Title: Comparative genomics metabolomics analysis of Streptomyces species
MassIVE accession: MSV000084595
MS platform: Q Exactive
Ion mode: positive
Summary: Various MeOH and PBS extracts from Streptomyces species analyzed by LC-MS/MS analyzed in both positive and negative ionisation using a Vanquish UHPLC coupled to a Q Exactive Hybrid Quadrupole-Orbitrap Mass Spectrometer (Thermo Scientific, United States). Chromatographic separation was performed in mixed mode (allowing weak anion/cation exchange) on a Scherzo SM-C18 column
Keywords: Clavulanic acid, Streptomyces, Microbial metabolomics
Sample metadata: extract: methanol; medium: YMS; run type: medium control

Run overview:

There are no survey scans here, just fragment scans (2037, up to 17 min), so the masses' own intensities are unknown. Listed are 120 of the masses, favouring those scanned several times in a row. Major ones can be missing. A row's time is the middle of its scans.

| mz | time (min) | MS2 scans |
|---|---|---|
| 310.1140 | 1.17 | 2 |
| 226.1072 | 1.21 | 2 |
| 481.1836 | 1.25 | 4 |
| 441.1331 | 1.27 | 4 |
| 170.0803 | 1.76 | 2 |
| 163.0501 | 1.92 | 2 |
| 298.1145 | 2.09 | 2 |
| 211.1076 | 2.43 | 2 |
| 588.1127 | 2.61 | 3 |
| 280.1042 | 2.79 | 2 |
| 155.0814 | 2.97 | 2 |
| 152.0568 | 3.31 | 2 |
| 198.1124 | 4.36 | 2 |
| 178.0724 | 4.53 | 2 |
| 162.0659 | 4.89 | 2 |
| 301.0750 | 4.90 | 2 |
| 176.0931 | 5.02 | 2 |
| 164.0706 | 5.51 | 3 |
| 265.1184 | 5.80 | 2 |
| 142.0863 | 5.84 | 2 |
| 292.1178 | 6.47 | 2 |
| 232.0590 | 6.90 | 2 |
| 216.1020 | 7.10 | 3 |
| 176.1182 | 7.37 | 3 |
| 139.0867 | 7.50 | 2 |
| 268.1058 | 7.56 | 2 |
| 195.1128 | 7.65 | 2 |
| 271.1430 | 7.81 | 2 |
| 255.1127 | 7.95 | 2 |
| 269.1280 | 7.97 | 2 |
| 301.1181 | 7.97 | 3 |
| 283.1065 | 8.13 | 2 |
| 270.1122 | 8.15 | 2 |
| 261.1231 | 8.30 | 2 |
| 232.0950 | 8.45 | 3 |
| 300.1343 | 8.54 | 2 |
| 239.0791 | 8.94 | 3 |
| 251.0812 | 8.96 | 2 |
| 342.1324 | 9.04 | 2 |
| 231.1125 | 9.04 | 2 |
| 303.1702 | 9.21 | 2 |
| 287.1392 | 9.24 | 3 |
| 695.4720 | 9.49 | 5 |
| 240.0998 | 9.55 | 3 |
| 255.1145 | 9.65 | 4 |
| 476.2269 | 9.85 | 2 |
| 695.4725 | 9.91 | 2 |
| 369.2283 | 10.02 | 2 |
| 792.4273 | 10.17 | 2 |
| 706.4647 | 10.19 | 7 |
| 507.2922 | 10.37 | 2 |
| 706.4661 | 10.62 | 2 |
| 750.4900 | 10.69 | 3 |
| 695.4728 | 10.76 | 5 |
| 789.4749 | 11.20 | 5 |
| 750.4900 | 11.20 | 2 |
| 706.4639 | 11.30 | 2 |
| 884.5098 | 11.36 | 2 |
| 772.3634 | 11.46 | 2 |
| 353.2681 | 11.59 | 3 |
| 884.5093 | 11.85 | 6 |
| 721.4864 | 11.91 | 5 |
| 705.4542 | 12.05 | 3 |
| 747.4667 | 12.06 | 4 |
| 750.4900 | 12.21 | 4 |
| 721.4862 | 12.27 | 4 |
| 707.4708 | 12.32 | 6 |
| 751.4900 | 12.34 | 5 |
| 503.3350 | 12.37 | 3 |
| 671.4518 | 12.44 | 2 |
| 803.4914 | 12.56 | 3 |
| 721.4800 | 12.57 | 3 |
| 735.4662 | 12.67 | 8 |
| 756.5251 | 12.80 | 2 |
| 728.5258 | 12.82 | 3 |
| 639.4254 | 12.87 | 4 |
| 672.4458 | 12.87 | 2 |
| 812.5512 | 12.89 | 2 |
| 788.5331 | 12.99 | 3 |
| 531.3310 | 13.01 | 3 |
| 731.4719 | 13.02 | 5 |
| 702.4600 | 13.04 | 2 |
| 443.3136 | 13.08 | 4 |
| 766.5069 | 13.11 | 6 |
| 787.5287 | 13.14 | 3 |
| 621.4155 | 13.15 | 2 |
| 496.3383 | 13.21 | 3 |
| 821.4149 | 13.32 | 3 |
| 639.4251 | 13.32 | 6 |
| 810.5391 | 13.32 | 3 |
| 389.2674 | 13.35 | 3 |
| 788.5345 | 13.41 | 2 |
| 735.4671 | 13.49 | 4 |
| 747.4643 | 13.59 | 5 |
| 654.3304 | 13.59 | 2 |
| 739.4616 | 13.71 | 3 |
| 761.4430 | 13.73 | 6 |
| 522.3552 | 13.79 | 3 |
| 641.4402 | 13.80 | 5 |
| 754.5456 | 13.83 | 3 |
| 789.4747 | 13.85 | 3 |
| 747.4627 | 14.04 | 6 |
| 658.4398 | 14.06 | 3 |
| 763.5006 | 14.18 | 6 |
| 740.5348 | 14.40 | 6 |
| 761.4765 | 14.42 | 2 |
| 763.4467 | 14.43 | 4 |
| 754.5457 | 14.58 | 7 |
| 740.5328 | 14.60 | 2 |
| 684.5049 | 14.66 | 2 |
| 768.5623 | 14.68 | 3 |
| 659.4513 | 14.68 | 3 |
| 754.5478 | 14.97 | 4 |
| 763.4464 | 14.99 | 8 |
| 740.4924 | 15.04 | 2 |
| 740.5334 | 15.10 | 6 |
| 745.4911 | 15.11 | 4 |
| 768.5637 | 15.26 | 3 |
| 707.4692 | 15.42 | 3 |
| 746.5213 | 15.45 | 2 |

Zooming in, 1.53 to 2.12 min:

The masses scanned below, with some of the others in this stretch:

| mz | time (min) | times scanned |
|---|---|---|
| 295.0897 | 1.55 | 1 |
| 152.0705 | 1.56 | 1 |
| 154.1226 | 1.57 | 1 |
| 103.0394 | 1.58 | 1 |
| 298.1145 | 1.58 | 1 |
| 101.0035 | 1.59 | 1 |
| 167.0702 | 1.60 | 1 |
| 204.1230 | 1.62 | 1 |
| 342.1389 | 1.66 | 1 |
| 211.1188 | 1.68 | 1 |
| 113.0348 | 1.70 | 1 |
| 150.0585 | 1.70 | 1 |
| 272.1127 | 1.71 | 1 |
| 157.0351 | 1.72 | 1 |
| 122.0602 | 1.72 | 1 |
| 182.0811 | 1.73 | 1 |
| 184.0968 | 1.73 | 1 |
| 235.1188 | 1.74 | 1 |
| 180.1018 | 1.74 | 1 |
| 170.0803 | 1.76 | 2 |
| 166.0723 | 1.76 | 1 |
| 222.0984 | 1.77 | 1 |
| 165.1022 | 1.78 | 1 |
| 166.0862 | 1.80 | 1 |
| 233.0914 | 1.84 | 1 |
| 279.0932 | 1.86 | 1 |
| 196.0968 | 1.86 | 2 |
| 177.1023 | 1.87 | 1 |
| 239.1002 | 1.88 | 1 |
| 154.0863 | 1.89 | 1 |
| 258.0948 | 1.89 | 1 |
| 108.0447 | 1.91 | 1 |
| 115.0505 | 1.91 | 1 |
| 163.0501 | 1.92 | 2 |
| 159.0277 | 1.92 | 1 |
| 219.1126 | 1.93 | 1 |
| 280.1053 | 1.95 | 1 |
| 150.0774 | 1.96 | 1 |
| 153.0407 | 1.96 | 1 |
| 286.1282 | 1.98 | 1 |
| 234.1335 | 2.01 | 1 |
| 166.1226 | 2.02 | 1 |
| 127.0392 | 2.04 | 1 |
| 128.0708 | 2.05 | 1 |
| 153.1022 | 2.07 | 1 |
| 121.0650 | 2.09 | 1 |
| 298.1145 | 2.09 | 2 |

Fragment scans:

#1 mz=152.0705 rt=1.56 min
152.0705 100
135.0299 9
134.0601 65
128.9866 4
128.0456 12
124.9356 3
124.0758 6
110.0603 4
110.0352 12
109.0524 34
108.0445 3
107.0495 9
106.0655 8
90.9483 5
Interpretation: Likely formula C8H9NO2 ([M+H]+, ion C8H10NO2+). Confidence 0.82.
Annotated peaks: 106.0655 C7H8N+ (loss of CH2O2) | 107.0495 C7H7O+ (loss of CH3NO) | 108.0445 C6H6NO+ (loss of C2H4O) | 109.0524 C6H7NO+• | 110.0603 C6H8NO+ (loss of C2H2O) | 124.0758 C7H10NO+ (loss of CO) | 134.0601 C8H8NO+ (loss of H2O) | 152.0705 precursor
Structure candidates for C8H9NO2 [M+H]+, most likely first: 9% 2-(4-hydroxyanilino)acetaldehyde, O=CCNc1ccc(O)cc1 | 5% 2-(2-hydroxyanilino)acetaldehyde, O=CCNc1ccccc1O | 86% none of these

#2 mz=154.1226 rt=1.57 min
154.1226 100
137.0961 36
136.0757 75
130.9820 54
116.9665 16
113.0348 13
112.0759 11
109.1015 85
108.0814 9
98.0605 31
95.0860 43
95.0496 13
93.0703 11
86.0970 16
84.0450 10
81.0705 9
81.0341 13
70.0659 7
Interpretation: Ion formula C9H16NO+; adduct and structure open. Confidence 0.99.
Annotated peaks: 70.0659 C4H8N+ (loss of C5H8O) | 81.0341 C5H5O+ (loss of C4H11N) | 81.0705 C6H9+ (loss of C3H7NO) | 84.0450 C4H6NO+ (loss of C5H10) | 86.0970 C5H12N+ (loss of C4H4O) | 93.0703 C7H9+ (loss of C2H7NO) | 95.0496 C6H7O+ (loss of C3H9N) | 95.0860 C7H11+ (loss of C2H5NO) | 98.0605 C5H8NO+ (loss of C4H8) | 108.0814 C7H10N+ (loss of C2H6O) | 109.1015 C8H13+ (loss of CH3NO) | 112.0759 C6H10NO+ (loss of C3H6) | 137.0961 C9H13O+ (loss of NH3) | 154.1226 precursor

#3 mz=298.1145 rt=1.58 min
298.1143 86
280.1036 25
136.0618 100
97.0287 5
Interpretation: Ion formula C11H16N5O5+; adduct and structure open. Confidence 0.97.
Annotated peaks: 97.0287 C5H5O2+ | 136.0618 C5H6N5+ (loss of C6H10O5) | 280.1036 C11H14N5O4+ (loss of H2O) | 298.1143 precursor

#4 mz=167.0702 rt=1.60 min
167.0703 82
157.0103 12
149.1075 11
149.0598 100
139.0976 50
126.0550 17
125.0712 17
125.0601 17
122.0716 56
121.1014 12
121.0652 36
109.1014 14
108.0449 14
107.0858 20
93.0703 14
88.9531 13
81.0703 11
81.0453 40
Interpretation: Likely formula C9H10O3 ([M+H]+, ion C9H11O3+).

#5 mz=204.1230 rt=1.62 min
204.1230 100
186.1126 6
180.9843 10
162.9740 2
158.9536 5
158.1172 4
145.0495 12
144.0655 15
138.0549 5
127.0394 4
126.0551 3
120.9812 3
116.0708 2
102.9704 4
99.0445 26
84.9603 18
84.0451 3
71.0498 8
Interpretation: Ion formula C9H18NO4+; adduct and structure open. Confidence 0.99.
Annotated peaks: 71.0498 C4H7O+ (loss of C5H11NO3) | 84.0451 C4H6NO+ (loss of C5H12O3) | 99.0445 C5H7O2+ (loss of C4H11NO2) | 116.0708 C5H10NO2+ (loss of C4H8O2) | 126.0551 C6H8NO2+ | 127.0394 C6H7O3+ | 138.0549 C7H8NO2+ | 144.0655 C6H10NO3+ (loss of C3H8O) | 145.0495 C6H9O4+ (loss of C3H9N) | 158.1172 C8H16NO2+ (loss of CH2O2) | 186.1126 C9H16NO3+ (loss of H2O) | 204.1230 precursor

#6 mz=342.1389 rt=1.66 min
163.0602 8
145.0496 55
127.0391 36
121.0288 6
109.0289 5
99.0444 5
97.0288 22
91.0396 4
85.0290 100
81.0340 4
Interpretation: Likely formula C12H20O10 ([M+NH4]+, ion C12H24NO10+). Confidence 0.98.
Annotated peaks: 81.0340 C5H5O+ | 85.0290 C4H5O2+ | 91.0396 C3H7O3+ | 97.0288 C5H5O2+ | 99.0444 C5H7O2+ | 109.0289 C6H5O2+ | 121.0288 C7H5O2+ | 127.0391 C6H7O3+ | 145.0496 C6H9O4+ (loss of C6H15NO6) | 163.0602 C6H11O5+ (loss of C6H13NO5)
Structure candidates for C12H20O10 [M+NH4]+, most likely first: 11% bis-fructose 2',1:2,1'-dianhydride, OCC1OC2(COC3(CO2)OC(CO)C(O)C3O)C(O)C1O | 10% OCC1OC(O)C(O)C(O)C1OC1OC2COC(C2O)C1O | 10% OCC1OC2OCC3(OCC(O)C(O)C3O)OC2C(O)C1O | 10% OCC1OC2OC3C(OC(CO)C(O)C3O)OC2C(O)C1O | 9% OCC1OC2OCC3(OC(CO)C(O)C3O)OC2C(O)C1O | 50% none of these

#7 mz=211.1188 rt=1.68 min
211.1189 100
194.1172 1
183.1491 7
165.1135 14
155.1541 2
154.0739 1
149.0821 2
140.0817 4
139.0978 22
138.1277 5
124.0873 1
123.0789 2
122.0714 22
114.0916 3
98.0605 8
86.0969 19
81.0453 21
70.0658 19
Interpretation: Likely formula C9H14N4O2 ([M+H]+, ion C9H15N4O2+). Confidence 0.95.
Annotated peaks: 70.0658 C4H8N+ (loss of C5H7N3O2) | 81.0453 C4H5N2+ (loss of C5H10N2O2) | 86.0969 C5H12N+ (loss of C4H3N3O2) | 98.0605 C5H8NO+ (loss of C4H7N3O) | 114.0916 C6H12NO+ (loss of C3H3N3O) | 122.0714 C6H8N3+ (loss of C3H7NO2) | 124.0873 C6H10N3+ (loss of C3H5NO2) | 139.0978 C6H11N4+ (loss of C3H4O2) | 140.0817 C6H10N3O+ (loss of C3H5NO) | 149.0821 C7H9N4+ (loss of C2H6O2) | 165.1135 C8H13N4+ (loss of CH2O2) | 211.1189 precursor
Structure candidates for C9H14N4O2 [M+H]+, most likely first: 9% Cc1ncc(CNC(=O)C(C)O)c(N)n1 (in silico) | 4% Cc1ncc(CN(C=O)CCO)c(N)n1 | 87% none of these

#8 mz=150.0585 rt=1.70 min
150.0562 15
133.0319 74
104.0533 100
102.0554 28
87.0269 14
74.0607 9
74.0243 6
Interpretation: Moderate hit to Methionine, CSCCC(N)C(=O)O; C5H11NO2S as [M+H]+. The formula is firmer than the structure. Compound class: Organic acids and derivatives > Carboxylic acids and derivatives.
Annotated peaks: 74.0243 C2H4NO2+ (loss of C3H8S) | 74.0607 C3H8NO+ (loss of C2H4OS) | 87.0269 C4H7S+ (loss of CH5NO2) | 102.0554 C4H8NO2+ (loss of CH4S) | 104.0533 C4H10NS+ (loss of CH2O2) | 133.0319 C5H9O2S+ (loss of NH3)

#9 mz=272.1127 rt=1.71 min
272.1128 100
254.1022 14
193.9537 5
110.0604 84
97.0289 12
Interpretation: Likely formula C12H17NO6 ([M+H]+, ion C12H18NO6+). Confidence 0.85.
Annotated peaks: 97.0289 C5H5O2+ (loss of C7H13NO4) | 110.0604 C6H8NO+ (loss of C6H10O5) | 254.1022 C12H16NO5+ (loss of H2O) | 272.1128 precursor
Structure candidates for C12H17NO6 [M+H]+, most likely first: 12% P-aminophenyl-alpha-galactopyranoside, Nc1ccc(OC2OC(CO)C(O)C(O)C2O)cc1 | 88% none of these

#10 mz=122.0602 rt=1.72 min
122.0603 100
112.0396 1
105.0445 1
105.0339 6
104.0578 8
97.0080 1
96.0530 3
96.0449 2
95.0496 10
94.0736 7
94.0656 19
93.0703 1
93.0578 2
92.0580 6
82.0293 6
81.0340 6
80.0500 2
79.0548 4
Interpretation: Ion formula C7H8NO+; adduct and structure open. Confidence 0.99.
Annotated peaks: 79.0548 C6H7+ (loss of HNCO) | 80.0500 C5H6N+ (loss of C2H2O) | 81.0340 C5H5O+ (loss of C2H3N) | 82.0293 C4H4NO+ (loss of C3H4) | 94.0656 C6H8N+ (loss of CO) | 95.0496 C6H7O+ (loss of HCN) | 96.0449 C5H6NO+ (loss of C2H2) | 105.0339 C7H5O+ (loss of NH3) | 122.0603 precursor

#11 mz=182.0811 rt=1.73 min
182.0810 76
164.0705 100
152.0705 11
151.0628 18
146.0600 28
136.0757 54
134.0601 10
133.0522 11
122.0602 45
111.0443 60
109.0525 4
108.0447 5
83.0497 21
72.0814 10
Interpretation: Likely formula C9H11NO3 ([M+H]+, ion C9H12NO3+). Confidence 0.85.
Annotated peaks: 83.0497 C5H7O+ (loss of C4H5NO2) | 108.0447 C6H6NO+ (loss of C3H6O2) | 111.0443 C6H7O2+ (loss of C3H5NO) | 122.0602 C7H8NO+ (loss of C2H4O2) | 133.0522 C8H7NO+• | 134.0601 C8H8NO+ (loss of CH4O2) | 136.0757 C8H10NO+ (loss of CH2O2) | 146.0600 C9H8NO+ (loss of 2 H2O) | 151.0628 C8H9NO2+• | 152.0705 C8H10NO2+ (loss of CH2O) | 164.0705 C9H10NO2+ (loss of H2O) | 182.0810 precursor

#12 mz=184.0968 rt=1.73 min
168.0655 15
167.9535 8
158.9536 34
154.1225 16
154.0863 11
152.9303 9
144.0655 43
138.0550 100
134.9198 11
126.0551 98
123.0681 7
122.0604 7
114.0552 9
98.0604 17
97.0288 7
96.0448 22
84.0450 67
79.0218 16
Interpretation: Ion formula C9H14NO3+; adduct and structure open. Confidence 0.99.
Annotated peaks: 84.0450 C4H6NO+ (loss of C5H8O2) | 96.0448 C5H6NO+ (loss of C4H8O2) | 97.0288 C5H5O2+ (loss of C4H9NO) | 98.0604 C5H8NO+ (loss of C4H6O2) | 114.0552 C5H8NO2+ (loss of C4H6O) | 122.0604 C7H8NO+ (loss of C2H6O2) | 126.0551 C6H8NO2+ (loss of C3H6O) | 138.0550 C7H8NO2+ (loss of C2H6O) | 144.0655 C6H10NO3+ (loss of C3H4) | 154.0863 C8H12NO2+ (loss of CH2O) | 168.0655 C8H10NO3+ (loss of CH4)

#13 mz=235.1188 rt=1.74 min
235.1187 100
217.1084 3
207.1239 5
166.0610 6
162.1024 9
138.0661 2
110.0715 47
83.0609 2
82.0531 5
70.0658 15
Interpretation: Ion formula C11H15N4O2+; adduct and structure open. Confidence 1.00. Class: Carboxylic acids and derivatives.
Annotated peaks: 70.0658 C4H8N+ (loss of C7H7N3O2) | 83.0609 C4H7N2+ (loss of C7H8N2O2) | 110.0715 C5H8N3+ (loss of C6H7NO2) | 138.0661 C6H8N3O+ (loss of C5H7NO) | 162.1024 C9H12N3+ (loss of C2H3NO2) | 166.0610 C7H8N3O2+ (loss of C4H7N) | 207.1239 C10H15N4O+ (loss of CO) | 217.1084 C11H13N4O+ (loss of H2O) | 235.1187 precursor

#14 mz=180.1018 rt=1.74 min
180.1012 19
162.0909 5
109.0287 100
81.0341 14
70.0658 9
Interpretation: Ion formula C10H14NO2+; adduct and structure open. Confidence 1.00.
Annotated peaks: 70.0658 C4H8N+ (loss of C6H6O2) | 81.0341 C5H5O+ (loss of C5H9NO) | 109.0287 C6H5O2+ (loss of C4H9N) | 162.0909 C10H12NO+ (loss of H2O) | 180.1012 precursor

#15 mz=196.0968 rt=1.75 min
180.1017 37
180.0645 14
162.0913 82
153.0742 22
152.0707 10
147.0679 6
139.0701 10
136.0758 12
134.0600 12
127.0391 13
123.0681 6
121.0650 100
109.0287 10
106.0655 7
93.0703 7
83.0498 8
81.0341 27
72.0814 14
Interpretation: Ion formula C10H14NO3+; adduct and structure open. Confidence 1.00.
Annotated peaks: 72.0814 C4H10N+ (loss of C6H4O3) | 81.0341 C5H5O+ (loss of C5H9NO2) | 83.0498 C5H7O+ (loss of C5H7NO2) | 93.0703 C7H9+ (loss of C3H5NO3) | 106.0655 C7H8N+ (loss of C3H6O3) | 109.0287 C6H5O2+ (loss of C4H9NO) | 121.0650 C8H9O+ (loss of C2H5NO2) | 127.0391 C6H7O3+ (loss of C4H7N) | 134.0600 C8H8NO+ (loss of C2H6O2) | 136.0758 C8H10NO+ (loss of C2H4O2) | 152.0707 C8H10NO2+ (loss of C2H4O)

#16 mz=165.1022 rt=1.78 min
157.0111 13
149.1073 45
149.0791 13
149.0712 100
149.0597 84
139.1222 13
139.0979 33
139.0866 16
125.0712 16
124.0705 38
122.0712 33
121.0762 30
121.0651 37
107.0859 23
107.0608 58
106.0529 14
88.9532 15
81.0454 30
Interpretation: Likely formula C9H12N2O ([M+H]+, ion C9H13N2O+). Confidence 0.84.
Annotated peaks: 81.0454 C4H5N2+ (loss of C5H8O) | 106.0529 C6H6N2+• | 107.0608 C6H7N2+ (loss of C3H6O) | 107.0859 C8H11+ (loss of CH2N2O) | 121.0651 C8H9O+ (loss of CH4N2) | 121.0762 C7H9N2+ (loss of C2H4O) | 139.0866 C7H11N2O+ (loss of C2H2) | 149.0712 C8H9N2O+ (loss of CH4)
Structure candidates for C9H12N2O [M+H]+, most likely first: 8% 4-pyridin-4-ylmorpholine, c1cc(N2CCOCC2)ccn1 | 4% 1-(6-propan-2-ylpyrimidin-4-yl)ethanone, CC(=O)c1cc(C(C)C)ncn1 | 88% none of these

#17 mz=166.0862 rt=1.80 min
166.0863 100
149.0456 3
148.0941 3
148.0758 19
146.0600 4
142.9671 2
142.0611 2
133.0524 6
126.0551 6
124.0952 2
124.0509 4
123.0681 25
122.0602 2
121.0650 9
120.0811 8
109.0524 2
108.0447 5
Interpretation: Likely formula C9H11NO2 ([M+H]+, ion C9H12NO2+). Confidence 0.85.
Annotated peaks: 108.0447 C6H6NO+ (loss of C3H6O) | 120.0811 C8H10N+ (loss of CH2O2) | 121.0650 C8H9O+ (loss of CH3NO) | 122.0602 C7H8NO+ (loss of C2H4O) | 123.0681 C7H9NO+• | 126.0551 C6H8NO2+ (loss of C3H4) | 133.0524 C8H7NO+• | 148.0758 C9H10NO+ (loss of H2O) | 166.0863 precursor
Structure candidates for C9H11NO2 [M+H]+, most likely first: 14% Methacetin, COc1ccc(NC(C)=O)cc1 | 4% 1-(4-hydroxyanilino)propan-2-one, CC(=O)CNc1ccc(O)cc1 | 82% none of these

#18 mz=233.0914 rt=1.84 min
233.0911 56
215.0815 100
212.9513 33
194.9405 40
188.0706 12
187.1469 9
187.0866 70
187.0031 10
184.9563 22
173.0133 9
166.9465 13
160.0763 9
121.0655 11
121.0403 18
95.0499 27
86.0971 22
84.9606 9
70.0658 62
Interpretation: Ion formula C12H13N2O3+; adduct and structure open. Confidence 0.98.
Annotated peaks: 70.0658 C4H8N+ (loss of C8H5NO3) | 95.0499 C6H7O+ (loss of C6H6N2O2) | 121.0403 C6H5N2O+ (loss of C6H8O2) | 121.0655 C8H9O+ (loss of C4H4N2O2) | 160.0763 C10H10NO+ (loss of C2H3NO2) | 187.0866 C11H11N2O+ (loss of CH2O2) | 188.0706 C11H10NO2+ (loss of CH3NO) | 215.0815 C12H11N2O2+ (loss of H2O) | 233.0911 precursor

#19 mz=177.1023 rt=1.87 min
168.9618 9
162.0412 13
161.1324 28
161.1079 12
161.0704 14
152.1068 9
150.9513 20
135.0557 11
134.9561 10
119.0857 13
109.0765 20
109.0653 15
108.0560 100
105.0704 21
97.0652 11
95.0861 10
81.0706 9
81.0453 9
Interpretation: Ion formula probably C10H13N2O+. This ion alone may not settle the call.

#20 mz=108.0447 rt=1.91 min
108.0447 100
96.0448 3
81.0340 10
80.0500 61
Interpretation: Ion formula C6H6NO+; adduct and structure open. Confidence 1.00.
Annotated peaks: 80.0500 C5H6N+ (loss of CO) | 81.0340 C5H5O+ (loss of HCN) | 108.0447 precursor

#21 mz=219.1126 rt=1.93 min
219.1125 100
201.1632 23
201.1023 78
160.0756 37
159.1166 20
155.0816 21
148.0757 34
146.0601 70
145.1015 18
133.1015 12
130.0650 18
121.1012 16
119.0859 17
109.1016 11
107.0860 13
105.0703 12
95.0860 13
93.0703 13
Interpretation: [M+H]+ of C12H14N2O2; probably N-Acetylserotonin, CC(=O)NCCc1c[nH]c2ccc(O)cc12 or a near isomer. Confidence 0.80.
Annotated peaks: 93.0703 C7H9+ (loss of C5H6N2O2) | 95.0860 C7H11+ (loss of C5H4N2O2) | 105.0703 C8H9+ (loss of C4H6N2O2) | 107.0860 C8H11+ (loss of C4H4N2O2) | 109.1016 C8H13+ (loss of C4H2N2O2) | 119.0859 C9H11+ (loss of C3H4N2O2) | 121.1012 C9H13+ (loss of C3H2N2O2) | 130.0650 C9H8N+ (loss of C3H7NO2) | 133.1015 C10H13+ (loss of C2H2N2O2) | 145.1015 C11H13+ (loss of CH2N2O2) | 146.0601 C9H8NO+ (loss of C3H7NO) | 148.0757 C9H10NO+ (loss of C3H5NO) | 155.0816 C7H11N2O2+ (loss of C5H4) | 160.0756 C10H10NO+ (loss of C2H5NO) | 201.1023 C12H13N2O+ (loss of H2O) | 219.1125 precursor
Structure candidates for C12H14N2O2 [M+H]+, most likely first: 44% N-Acetylserotonin, CC(=O)NCCc1c[nH]c2ccc(O)cc12 | 3% 2-(5-hydroxy-1H-indol-3-yl)-N,N-dimethylacetamide, CN(C)C(=O)Cc1c[nH]c2ccc(O)cc12 | 53% none of these

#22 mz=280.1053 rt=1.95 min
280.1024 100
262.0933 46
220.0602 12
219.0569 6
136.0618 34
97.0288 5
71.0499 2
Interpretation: Fragments with one fitting formula: 136.0618 C5H6N5+, 97.0288 C5H5O2+. Often a marker: 136.0618 (protonated adenine); isomers are possible.

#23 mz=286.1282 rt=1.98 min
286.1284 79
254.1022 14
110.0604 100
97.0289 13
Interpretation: Likely formula C13H19NO6 ([M+H]+, ion C13H20NO6+). Confidence 0.98.
Annotated peaks: 97.0289 C5H5O2+ (loss of C8H15NO4) | 110.0604 C6H8NO+ (loss of C7H12O5) | 254.1022 C12H16NO5+ (loss of CH4O) | 286.1284 precursor
Structure candidates for C13H19NO6 [M+H]+, most likely first: 5% COC1C(CO)OC(Oc2ccc(N)cc2)C(O)C1O | 4% 2-(4-aminophenoxy)-6-(methoxymethyl)oxane-3,4,5-triol, COCC1OC(Oc2ccc(N)cc2)C(O)C(O)C1O | 4% COC1C(O)C(CO)OC(Oc2ccc(N)cc2)C1O | 87% none of these

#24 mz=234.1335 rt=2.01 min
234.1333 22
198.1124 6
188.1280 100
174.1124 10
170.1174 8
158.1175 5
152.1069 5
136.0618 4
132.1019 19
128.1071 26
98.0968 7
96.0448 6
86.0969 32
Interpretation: Likely formula C10H19NO5 ([M+H]+, ion C10H20NO5+). Confidence 0.96. Class: Carboxylic acids and derivatives.
Annotated peaks: 86.0969 C5H12N+ (loss of C5H8O5) | 96.0448 C5H6NO+ | 98.0968 C6H12N+ (loss of C4H8O5) | 128.1071 C7H14NO+ (loss of C3H6O4) | 132.1019 C6H14NO2+ (loss of C4H6O3) | 152.1069 C9H14NO+ | 158.1175 C8H16NO2+ (loss of C2H4O3) | 170.1174 C9H16NO2+ (loss of CH2O2 + H2O) | 174.1124 C8H16NO3+ (loss of C2H4O2) | 188.1280 C9H18NO3+ (loss of CH2O2) | 198.1124 C10H16NO3+ (loss of 2 H2O) | 234.1333 precursor
Structure candidates for C10H19NO5 [M+H]+, most likely first: 16% CC(C)CC(NCC(O)CC(=O)O)C(=O)O (in silico) | 11% CC(C)CC(NCCC(O)C(=O)O)C(=O)O | 73% none of these

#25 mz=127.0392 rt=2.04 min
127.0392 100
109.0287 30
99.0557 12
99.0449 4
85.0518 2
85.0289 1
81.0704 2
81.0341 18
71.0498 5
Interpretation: Ion formula C6H7O3+; adduct and structure open. Confidence 1.00.
Annotated peaks: 71.0498 C4H7O+ (loss of C2O2) | 81.0341 C5H5O+ (loss of CH2O2) | 85.0289 C4H5O2+ (loss of C2H2O) | 99.0449 C5H7O2+ (loss of CO) | 109.0287 C6H5O2+ (loss of H2O) | 127.0392 precursor

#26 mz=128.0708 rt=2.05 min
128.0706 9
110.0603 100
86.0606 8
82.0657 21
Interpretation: Ion formula C6H10NO2+; adduct and structure open. Confidence 1.00.
Annotated peaks: 82.0657 C5H8N+ (loss of CH2O2) | 86.0606 C4H8NO+ (loss of C2H2O) | 110.0603 C6H8NO+ (loss of H2O) | 128.0706 precursor

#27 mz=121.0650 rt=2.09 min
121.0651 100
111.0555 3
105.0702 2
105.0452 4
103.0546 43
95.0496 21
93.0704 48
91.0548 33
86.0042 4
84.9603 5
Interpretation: Ion formula C8H9O+; adduct and structure open. Confidence 1.00.
Annotated peaks: 91.0548 C7H7+ (loss of CH2O) | 93.0704 C7H9+ (loss of CO) | 95.0496 C6H7O+ (loss of C2H2) | 103.0546 C8H7+ (loss of H2O) | 121.0651 precursor

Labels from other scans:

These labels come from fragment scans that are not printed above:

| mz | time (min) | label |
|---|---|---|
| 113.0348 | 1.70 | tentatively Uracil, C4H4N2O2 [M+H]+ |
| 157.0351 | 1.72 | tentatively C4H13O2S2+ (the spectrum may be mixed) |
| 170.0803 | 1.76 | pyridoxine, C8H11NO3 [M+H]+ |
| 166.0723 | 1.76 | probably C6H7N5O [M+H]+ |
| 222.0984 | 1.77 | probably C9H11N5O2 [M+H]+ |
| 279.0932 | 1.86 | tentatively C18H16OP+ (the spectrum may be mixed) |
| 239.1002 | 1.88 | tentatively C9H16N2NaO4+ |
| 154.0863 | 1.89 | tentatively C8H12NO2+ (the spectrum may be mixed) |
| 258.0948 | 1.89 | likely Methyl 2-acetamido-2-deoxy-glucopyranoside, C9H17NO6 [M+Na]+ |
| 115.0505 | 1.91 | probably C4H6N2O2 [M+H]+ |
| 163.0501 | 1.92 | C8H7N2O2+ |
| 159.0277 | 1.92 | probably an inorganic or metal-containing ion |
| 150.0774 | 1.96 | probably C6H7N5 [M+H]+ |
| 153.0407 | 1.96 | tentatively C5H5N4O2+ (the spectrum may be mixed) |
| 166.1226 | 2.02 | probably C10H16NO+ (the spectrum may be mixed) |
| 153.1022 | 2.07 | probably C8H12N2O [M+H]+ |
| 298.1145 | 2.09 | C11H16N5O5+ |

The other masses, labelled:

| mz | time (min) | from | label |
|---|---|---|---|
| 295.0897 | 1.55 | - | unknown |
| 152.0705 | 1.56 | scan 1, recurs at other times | probably C8H9NO2 [M+H]+ (perhaps background, or a peak's tail) |
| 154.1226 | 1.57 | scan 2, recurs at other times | C9H16NO+ (perhaps background, or a peak's tail) |
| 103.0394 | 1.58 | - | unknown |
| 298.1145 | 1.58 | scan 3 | C11H16N5O5+ |
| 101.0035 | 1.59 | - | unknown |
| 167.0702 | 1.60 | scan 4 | probably C9H10O3 [M+H]+ |
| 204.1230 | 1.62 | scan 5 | C9H18NO4+ |
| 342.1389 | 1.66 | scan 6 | probably C12H20O10 [M+NH4]+ |
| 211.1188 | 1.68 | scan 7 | probably C9H14N4O2 [M+H]+ |
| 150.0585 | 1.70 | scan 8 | tentatively Methionine or an isomer, C5H11NO2S [M+H]+ |
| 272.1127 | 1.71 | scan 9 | probably C12H17NO6 [M+H]+ |
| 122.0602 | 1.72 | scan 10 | C7H8NO+ |
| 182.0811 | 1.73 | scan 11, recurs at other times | probably C9H11NO3 [M+H]+ (perhaps background, or a peak's tail) |
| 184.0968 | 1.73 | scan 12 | C9H14NO3+ |
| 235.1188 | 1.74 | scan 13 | C11H15N4O2+ |
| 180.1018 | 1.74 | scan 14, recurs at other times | C10H14NO2+ (perhaps background, or a peak's tail) |
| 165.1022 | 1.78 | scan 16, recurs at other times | probably C9H12N2O [M+H]+ (perhaps background, or a peak's tail) |
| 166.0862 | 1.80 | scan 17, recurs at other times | probably C9H11NO2 [M+H]+ (perhaps background, or a peak's tail) |
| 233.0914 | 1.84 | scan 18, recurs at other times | C12H13N2O3+ (perhaps background, or a peak's tail) |
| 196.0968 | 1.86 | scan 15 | C10H14NO3+ |
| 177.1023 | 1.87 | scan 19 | tentatively C10H13N2O+ |
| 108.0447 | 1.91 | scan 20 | C6H6NO+ |
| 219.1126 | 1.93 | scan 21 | likely N-Acetylserotonin or an isomer, C12H14N2O2 [M+H]+ |
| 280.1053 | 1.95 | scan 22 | unknown |
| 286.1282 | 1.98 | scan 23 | probably C13H19NO6 [M+H]+ |
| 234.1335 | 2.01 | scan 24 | probably C10H19NO5 [M+H]+ |
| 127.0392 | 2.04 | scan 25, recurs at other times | C6H7O3+ (perhaps background, or a peak's tail) |
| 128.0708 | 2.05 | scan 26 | C6H10NO2+ |
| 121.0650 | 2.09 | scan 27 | C8H9O+ |